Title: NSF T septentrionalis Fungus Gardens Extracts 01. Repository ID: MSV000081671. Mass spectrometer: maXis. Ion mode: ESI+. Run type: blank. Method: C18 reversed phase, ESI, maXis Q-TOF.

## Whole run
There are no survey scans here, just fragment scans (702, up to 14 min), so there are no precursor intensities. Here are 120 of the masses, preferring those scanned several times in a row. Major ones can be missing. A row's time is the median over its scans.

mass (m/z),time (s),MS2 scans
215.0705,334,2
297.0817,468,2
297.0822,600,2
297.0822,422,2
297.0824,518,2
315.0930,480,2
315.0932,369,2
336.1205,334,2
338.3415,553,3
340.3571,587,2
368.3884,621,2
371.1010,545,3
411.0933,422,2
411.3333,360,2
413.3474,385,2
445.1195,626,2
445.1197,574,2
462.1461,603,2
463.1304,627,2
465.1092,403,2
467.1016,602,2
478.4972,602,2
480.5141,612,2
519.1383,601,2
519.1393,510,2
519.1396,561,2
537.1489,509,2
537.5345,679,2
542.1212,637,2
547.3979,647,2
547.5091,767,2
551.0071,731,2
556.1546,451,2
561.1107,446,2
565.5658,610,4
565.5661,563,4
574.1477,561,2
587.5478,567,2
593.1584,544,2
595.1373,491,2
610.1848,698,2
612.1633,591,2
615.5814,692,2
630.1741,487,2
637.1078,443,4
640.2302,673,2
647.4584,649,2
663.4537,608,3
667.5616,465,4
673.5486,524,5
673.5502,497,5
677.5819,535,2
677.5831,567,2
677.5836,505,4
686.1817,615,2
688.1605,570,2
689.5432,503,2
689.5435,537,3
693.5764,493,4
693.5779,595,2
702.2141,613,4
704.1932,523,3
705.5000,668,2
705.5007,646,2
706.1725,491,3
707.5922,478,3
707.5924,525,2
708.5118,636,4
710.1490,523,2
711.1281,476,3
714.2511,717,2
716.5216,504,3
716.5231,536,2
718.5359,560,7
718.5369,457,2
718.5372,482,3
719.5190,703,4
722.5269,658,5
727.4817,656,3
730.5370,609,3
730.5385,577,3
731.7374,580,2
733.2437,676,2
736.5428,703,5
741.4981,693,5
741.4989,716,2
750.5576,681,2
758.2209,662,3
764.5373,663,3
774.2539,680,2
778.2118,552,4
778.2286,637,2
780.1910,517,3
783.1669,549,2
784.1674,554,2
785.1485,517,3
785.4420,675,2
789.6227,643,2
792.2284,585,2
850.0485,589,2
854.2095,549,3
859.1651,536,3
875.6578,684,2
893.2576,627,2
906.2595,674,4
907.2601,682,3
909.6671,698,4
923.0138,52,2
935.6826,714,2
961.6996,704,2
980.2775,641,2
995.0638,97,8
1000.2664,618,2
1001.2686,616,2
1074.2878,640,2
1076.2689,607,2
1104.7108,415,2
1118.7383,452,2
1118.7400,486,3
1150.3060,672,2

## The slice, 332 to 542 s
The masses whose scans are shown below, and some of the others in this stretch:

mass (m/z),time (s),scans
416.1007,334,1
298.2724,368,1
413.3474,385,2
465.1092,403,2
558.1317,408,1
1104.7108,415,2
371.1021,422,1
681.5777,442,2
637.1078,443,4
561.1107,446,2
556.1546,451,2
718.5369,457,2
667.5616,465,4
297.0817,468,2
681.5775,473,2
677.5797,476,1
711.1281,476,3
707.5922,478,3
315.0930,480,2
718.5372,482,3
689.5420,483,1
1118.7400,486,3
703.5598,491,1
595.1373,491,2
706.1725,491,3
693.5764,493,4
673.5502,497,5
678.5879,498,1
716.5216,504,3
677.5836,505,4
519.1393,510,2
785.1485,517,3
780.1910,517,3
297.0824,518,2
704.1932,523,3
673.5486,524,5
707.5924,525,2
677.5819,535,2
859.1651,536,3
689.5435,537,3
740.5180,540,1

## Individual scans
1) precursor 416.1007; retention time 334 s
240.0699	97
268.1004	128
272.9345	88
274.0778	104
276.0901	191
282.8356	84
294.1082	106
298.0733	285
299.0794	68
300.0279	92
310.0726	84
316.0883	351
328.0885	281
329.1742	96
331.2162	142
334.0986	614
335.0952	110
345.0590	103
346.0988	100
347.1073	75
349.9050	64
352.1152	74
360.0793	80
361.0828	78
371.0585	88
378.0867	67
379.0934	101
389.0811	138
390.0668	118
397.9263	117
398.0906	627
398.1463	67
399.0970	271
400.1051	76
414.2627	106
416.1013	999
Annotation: Losses from the precursor: H2O to 398.0906, C6H8O6 to 240.0699. No formula scored well. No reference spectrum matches.

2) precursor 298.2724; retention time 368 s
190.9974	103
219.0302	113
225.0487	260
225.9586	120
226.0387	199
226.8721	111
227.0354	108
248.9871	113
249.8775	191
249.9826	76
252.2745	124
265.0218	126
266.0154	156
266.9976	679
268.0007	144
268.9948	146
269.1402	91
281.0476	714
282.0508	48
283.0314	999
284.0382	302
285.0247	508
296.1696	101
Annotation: Tentative composition C18H36NO2+. This scan alone may not settle the call. Some main peaks are unassigned, so the spectrum may be mixed.

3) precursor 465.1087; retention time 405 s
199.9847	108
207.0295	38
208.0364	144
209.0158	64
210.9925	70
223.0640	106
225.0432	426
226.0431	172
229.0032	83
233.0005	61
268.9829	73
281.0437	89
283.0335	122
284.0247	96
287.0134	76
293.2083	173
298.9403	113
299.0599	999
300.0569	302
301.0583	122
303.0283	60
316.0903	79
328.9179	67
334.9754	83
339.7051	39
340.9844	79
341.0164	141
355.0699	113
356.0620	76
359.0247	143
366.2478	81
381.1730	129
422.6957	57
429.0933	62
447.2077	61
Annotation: Reads as siloxane background ion.

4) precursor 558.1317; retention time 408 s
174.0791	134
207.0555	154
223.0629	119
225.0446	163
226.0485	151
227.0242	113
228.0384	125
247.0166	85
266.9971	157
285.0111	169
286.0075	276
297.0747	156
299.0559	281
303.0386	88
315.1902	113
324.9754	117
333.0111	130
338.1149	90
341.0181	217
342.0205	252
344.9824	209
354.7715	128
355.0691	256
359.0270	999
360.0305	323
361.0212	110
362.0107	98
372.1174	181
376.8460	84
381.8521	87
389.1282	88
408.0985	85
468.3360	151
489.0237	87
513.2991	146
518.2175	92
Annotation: Tentatively cefpodoxime proxetil, COCC1=C(C(=O)OC(C)OC(=O)OC(C)C)N2C(=O)C(NC(=O)C(=NOC)c3csc(N)n3)C2SC1 (C21H27N5O9S2, [M+H]+).
Peak formulas, by exact mass:
174.0791 = C10H10N2O+•
223.0629 = C8H15O5S+
226.0485 = C5H12N3O5S+
341.0181 = C11H9N4O7S+
342.0205 = C12H12N3O5S2+
344.9824 = C9H7N5O6S2+•
359.0270 = C17H13NO4S2+•
Chance of each structure for C21H27N5O9S2 [M+H]+:
cefpodoxime proxetil, COCC1=C(C(=O)OC(C)OC(=O)OC(C)C)N2C(=O)C(NC(=O)C(=NOC)c3csc(N)n3)C2SC1, p=0.57
other, p=0.43

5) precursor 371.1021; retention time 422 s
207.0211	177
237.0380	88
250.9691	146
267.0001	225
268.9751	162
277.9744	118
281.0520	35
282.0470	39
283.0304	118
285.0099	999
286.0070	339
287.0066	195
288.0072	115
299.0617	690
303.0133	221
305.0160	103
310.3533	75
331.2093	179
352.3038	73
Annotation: Reads as siloxane background ion.

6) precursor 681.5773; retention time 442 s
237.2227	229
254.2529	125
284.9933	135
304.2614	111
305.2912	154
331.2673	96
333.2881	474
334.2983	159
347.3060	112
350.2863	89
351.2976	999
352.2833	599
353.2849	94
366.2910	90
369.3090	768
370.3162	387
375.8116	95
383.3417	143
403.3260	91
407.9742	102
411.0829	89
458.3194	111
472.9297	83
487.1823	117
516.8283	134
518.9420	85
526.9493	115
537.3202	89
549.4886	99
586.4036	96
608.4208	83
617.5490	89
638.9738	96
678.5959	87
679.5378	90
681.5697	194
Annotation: Tentative composition C40H77N2O6+.

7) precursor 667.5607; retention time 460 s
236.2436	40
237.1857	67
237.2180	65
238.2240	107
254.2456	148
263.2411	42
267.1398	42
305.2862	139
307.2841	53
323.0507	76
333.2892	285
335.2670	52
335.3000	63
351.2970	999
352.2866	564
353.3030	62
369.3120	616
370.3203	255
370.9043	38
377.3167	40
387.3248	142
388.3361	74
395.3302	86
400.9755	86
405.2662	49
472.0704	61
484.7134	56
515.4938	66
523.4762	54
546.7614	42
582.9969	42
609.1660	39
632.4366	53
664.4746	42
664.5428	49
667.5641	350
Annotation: Likely formula C39H74N2O6 ([M+H]+, ion C39H75N2O6+). This scan alone may not settle the call.
Peak formulas, by exact mass:
237.1857 = C15H25O2+
333.2892 = C21H37N2O+
352.2866 = C24H36N2+•
369.3120 = C21H41N2O3+
377.3167 = C23H41N2O2+
515.4938 = C34H63N2O+
667.5641 = C39H75N2O6+ (precursor)

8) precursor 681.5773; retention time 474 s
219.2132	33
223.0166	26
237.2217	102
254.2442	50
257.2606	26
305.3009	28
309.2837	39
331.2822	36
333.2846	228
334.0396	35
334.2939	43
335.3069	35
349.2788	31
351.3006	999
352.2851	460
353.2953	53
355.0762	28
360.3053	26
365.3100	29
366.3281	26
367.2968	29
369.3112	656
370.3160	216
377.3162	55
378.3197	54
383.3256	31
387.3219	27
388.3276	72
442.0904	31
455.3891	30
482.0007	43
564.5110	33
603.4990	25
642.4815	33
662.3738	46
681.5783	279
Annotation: Likely formula C40H76N2O6 ([M+H]+, ion C40H77N2O6+).
Peak formulas, by exact mass:
237.2217 = C16H29O+
334.2939 = C18H40NO4+
351.3006 = C21H39N2O2+
352.2851 = C21H38NO3+
353.2953 = C24H37N2+
369.3112 = C21H41N2O3+
377.3162 = C23H41N2O2+
378.3197 = C20H44NO5+
681.5783 = C40H77N2O6+ (precursor)
Chance of each structure for C40H76N2O6 [M+H]+:
CCCCCCCCCCCCCC(CC(=O)NC(CCCN)C(=O)O)OC(=O)CC(O)CCCCCCCC1CC1CCCCCC, p=0.45
CCCCCCCCCCCCCC(CC(=O)NC(CCCN)C(=O)O)OC(=O)C(O)CCCCCCCCC1CC1CCCCCC, p=0.19
other, p=0.36

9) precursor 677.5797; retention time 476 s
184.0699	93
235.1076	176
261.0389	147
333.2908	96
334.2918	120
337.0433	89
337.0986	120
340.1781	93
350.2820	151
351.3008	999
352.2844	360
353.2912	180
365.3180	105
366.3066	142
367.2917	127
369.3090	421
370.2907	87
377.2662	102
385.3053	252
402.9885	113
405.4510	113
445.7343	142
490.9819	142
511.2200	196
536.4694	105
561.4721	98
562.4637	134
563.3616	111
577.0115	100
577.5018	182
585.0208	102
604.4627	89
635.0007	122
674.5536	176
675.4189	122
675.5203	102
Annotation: [M+H]+ of C41H76N2O5; a weak lead is CCCCCC=CCC=CCCCCCCCCCC(=O)OC(CCCCCCCC)CCCCCCC(=O)NC(CCCN)C(=O)O or something close to it. This scan alone may not settle the call.
Peak formulas, by exact mass:
235.1076 = C12H15N2O3+
333.2908 = C21H37N2O+
350.2820 = C22H38O3+•
351.3008 = C21H39N2O2+
352.2844 = C21H38NO3+
369.3090 = C21H41N2O3+
385.3053 = C21H41N2O4+
536.4694 = C33H62NO4+
Chance of each structure for C41H76N2O5 [M+H]+:
CCCCCC=CCC=CCCCCCCCCCC(=O)OC(CCCCCCCC)CCCCCCC(=O)NC(CCCN)C(=O)O, p=0.22
CCCCCC=CCC=CCCCCCCCCCC(=O)OC(CCCCCCC)CCCCCCCC(=O)NC(CCCN)C(=O)O (in silico), p=0.03
other, p=0.75

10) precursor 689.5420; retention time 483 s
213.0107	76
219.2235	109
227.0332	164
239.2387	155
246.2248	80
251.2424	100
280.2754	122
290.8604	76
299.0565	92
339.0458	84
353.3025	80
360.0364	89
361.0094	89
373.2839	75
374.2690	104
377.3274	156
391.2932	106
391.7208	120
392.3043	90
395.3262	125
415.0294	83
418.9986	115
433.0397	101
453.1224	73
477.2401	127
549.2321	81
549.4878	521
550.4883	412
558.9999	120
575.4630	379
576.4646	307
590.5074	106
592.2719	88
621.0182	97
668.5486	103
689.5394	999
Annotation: Tentative composition C39H74N2NaO6+. This ion alone may not settle the call.

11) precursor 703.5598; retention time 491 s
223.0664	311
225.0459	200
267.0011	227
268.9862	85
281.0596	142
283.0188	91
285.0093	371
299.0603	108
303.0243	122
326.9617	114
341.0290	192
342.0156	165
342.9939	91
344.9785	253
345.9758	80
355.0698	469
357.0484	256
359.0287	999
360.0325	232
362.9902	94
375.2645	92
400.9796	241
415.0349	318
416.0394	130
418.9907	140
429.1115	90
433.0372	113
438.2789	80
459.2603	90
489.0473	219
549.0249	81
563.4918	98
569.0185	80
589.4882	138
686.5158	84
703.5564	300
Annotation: Tentative composition C40H76N2NaO6+. This ion alone may not settle the call.

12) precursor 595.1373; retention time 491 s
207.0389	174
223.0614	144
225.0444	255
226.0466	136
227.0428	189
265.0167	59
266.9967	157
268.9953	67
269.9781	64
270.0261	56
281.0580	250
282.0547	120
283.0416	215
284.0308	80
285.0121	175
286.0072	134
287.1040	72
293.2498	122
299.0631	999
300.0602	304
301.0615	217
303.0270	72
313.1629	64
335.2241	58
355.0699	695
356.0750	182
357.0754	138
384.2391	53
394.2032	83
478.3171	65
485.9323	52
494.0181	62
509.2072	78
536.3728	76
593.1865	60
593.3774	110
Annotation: Reads as siloxane background ion. This scan alone may not settle the call.

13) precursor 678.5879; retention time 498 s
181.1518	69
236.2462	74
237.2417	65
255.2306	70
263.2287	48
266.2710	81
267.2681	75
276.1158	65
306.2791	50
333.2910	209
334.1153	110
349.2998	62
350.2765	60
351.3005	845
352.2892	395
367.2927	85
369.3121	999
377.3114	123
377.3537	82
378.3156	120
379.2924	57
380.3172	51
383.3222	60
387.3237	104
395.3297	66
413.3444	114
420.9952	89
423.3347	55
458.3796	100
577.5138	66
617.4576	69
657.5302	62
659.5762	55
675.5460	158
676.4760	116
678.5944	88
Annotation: Tentative composition C41H77N2O5+. The selected precursor is its M+1 isotope peak.

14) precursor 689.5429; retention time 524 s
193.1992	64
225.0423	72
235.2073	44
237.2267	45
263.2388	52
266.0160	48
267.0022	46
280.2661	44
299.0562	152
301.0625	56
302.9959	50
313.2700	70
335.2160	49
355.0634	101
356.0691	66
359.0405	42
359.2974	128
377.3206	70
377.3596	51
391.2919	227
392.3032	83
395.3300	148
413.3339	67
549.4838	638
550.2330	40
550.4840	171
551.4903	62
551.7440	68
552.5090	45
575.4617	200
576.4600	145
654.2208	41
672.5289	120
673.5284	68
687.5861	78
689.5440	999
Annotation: Tentative composition C39H74N2NaO6+. This ion alone may not settle the call.
Peak formulas, by exact mass:
335.2160 = C15H31N2O6+
377.3206 = C28H41+
391.2919 = C21H40N2NaO3+
392.3032 = C23H40N2O3+•
395.3300 = C26H44NaO+
413.3339 = C21H46N2NaO4+
550.4840 = C34H64NO4+
552.5090 = C36H67NNaO+
575.4617 = C34H64NaO5+
689.5440 = C39H74N2NaO6+ (precursor)

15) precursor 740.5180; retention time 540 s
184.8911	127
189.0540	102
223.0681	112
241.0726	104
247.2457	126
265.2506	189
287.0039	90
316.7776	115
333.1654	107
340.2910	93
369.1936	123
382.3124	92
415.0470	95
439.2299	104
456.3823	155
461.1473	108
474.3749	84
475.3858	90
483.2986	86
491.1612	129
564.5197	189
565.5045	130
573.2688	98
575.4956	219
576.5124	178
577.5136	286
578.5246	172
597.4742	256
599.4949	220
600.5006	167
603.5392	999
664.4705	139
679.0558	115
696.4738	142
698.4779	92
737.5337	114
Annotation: Tentative composition C41H75NO8P+. This scan alone may not settle the call.

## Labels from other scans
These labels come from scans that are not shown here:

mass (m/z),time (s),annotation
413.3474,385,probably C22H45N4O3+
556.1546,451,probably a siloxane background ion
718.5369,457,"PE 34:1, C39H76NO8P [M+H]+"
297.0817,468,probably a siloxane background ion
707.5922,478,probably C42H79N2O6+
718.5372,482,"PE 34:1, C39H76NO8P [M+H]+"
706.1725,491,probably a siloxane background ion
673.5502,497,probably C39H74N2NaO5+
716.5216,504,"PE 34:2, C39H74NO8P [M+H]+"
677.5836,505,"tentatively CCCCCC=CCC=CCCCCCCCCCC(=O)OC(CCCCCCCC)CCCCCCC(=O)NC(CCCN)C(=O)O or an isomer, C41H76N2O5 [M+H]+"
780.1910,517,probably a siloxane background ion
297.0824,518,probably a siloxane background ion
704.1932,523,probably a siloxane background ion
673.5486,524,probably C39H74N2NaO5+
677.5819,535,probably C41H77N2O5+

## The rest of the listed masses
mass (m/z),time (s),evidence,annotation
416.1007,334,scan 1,unknown
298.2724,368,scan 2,tentatively C18H36NO2+ (the spectrum may be mixed)
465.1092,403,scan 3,probably a siloxane background ion
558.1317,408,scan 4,"tentatively cefpodoxime proxetil, C21H27N5O9S2 [M+H]+"
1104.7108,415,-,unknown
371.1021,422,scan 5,probably a siloxane background ion
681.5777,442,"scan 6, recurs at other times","tentatively C40H77N2O6+ (perhaps background, or a peak's tail)"
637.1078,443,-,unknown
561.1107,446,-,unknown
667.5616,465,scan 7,probably C39H74N2O6 [M+H]+
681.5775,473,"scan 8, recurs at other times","probably C40H76N2O6 [M+H]+ (perhaps background, or a peak's tail)"
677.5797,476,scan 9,"tentatively CCCCCC=CCC=CCCCCCCCCCC(=O)OC(CCCCCCCC)CCCCCCC(=O)NC(CCCN)C(=O)O or an isomer, C41H76N2O5 [M+H]+"
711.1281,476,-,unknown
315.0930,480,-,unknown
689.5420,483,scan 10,tentatively C39H74N2NaO6+
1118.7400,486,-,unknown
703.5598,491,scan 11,tentatively C40H76N2NaO6+
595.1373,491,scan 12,probably a siloxane background ion
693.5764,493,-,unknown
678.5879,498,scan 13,perhaps an isotope peak of C41H77N2O5+
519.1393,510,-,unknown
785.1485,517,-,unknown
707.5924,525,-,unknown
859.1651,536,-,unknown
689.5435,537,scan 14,tentatively C39H74N2NaO6+
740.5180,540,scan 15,tentatively C41H75NO8P+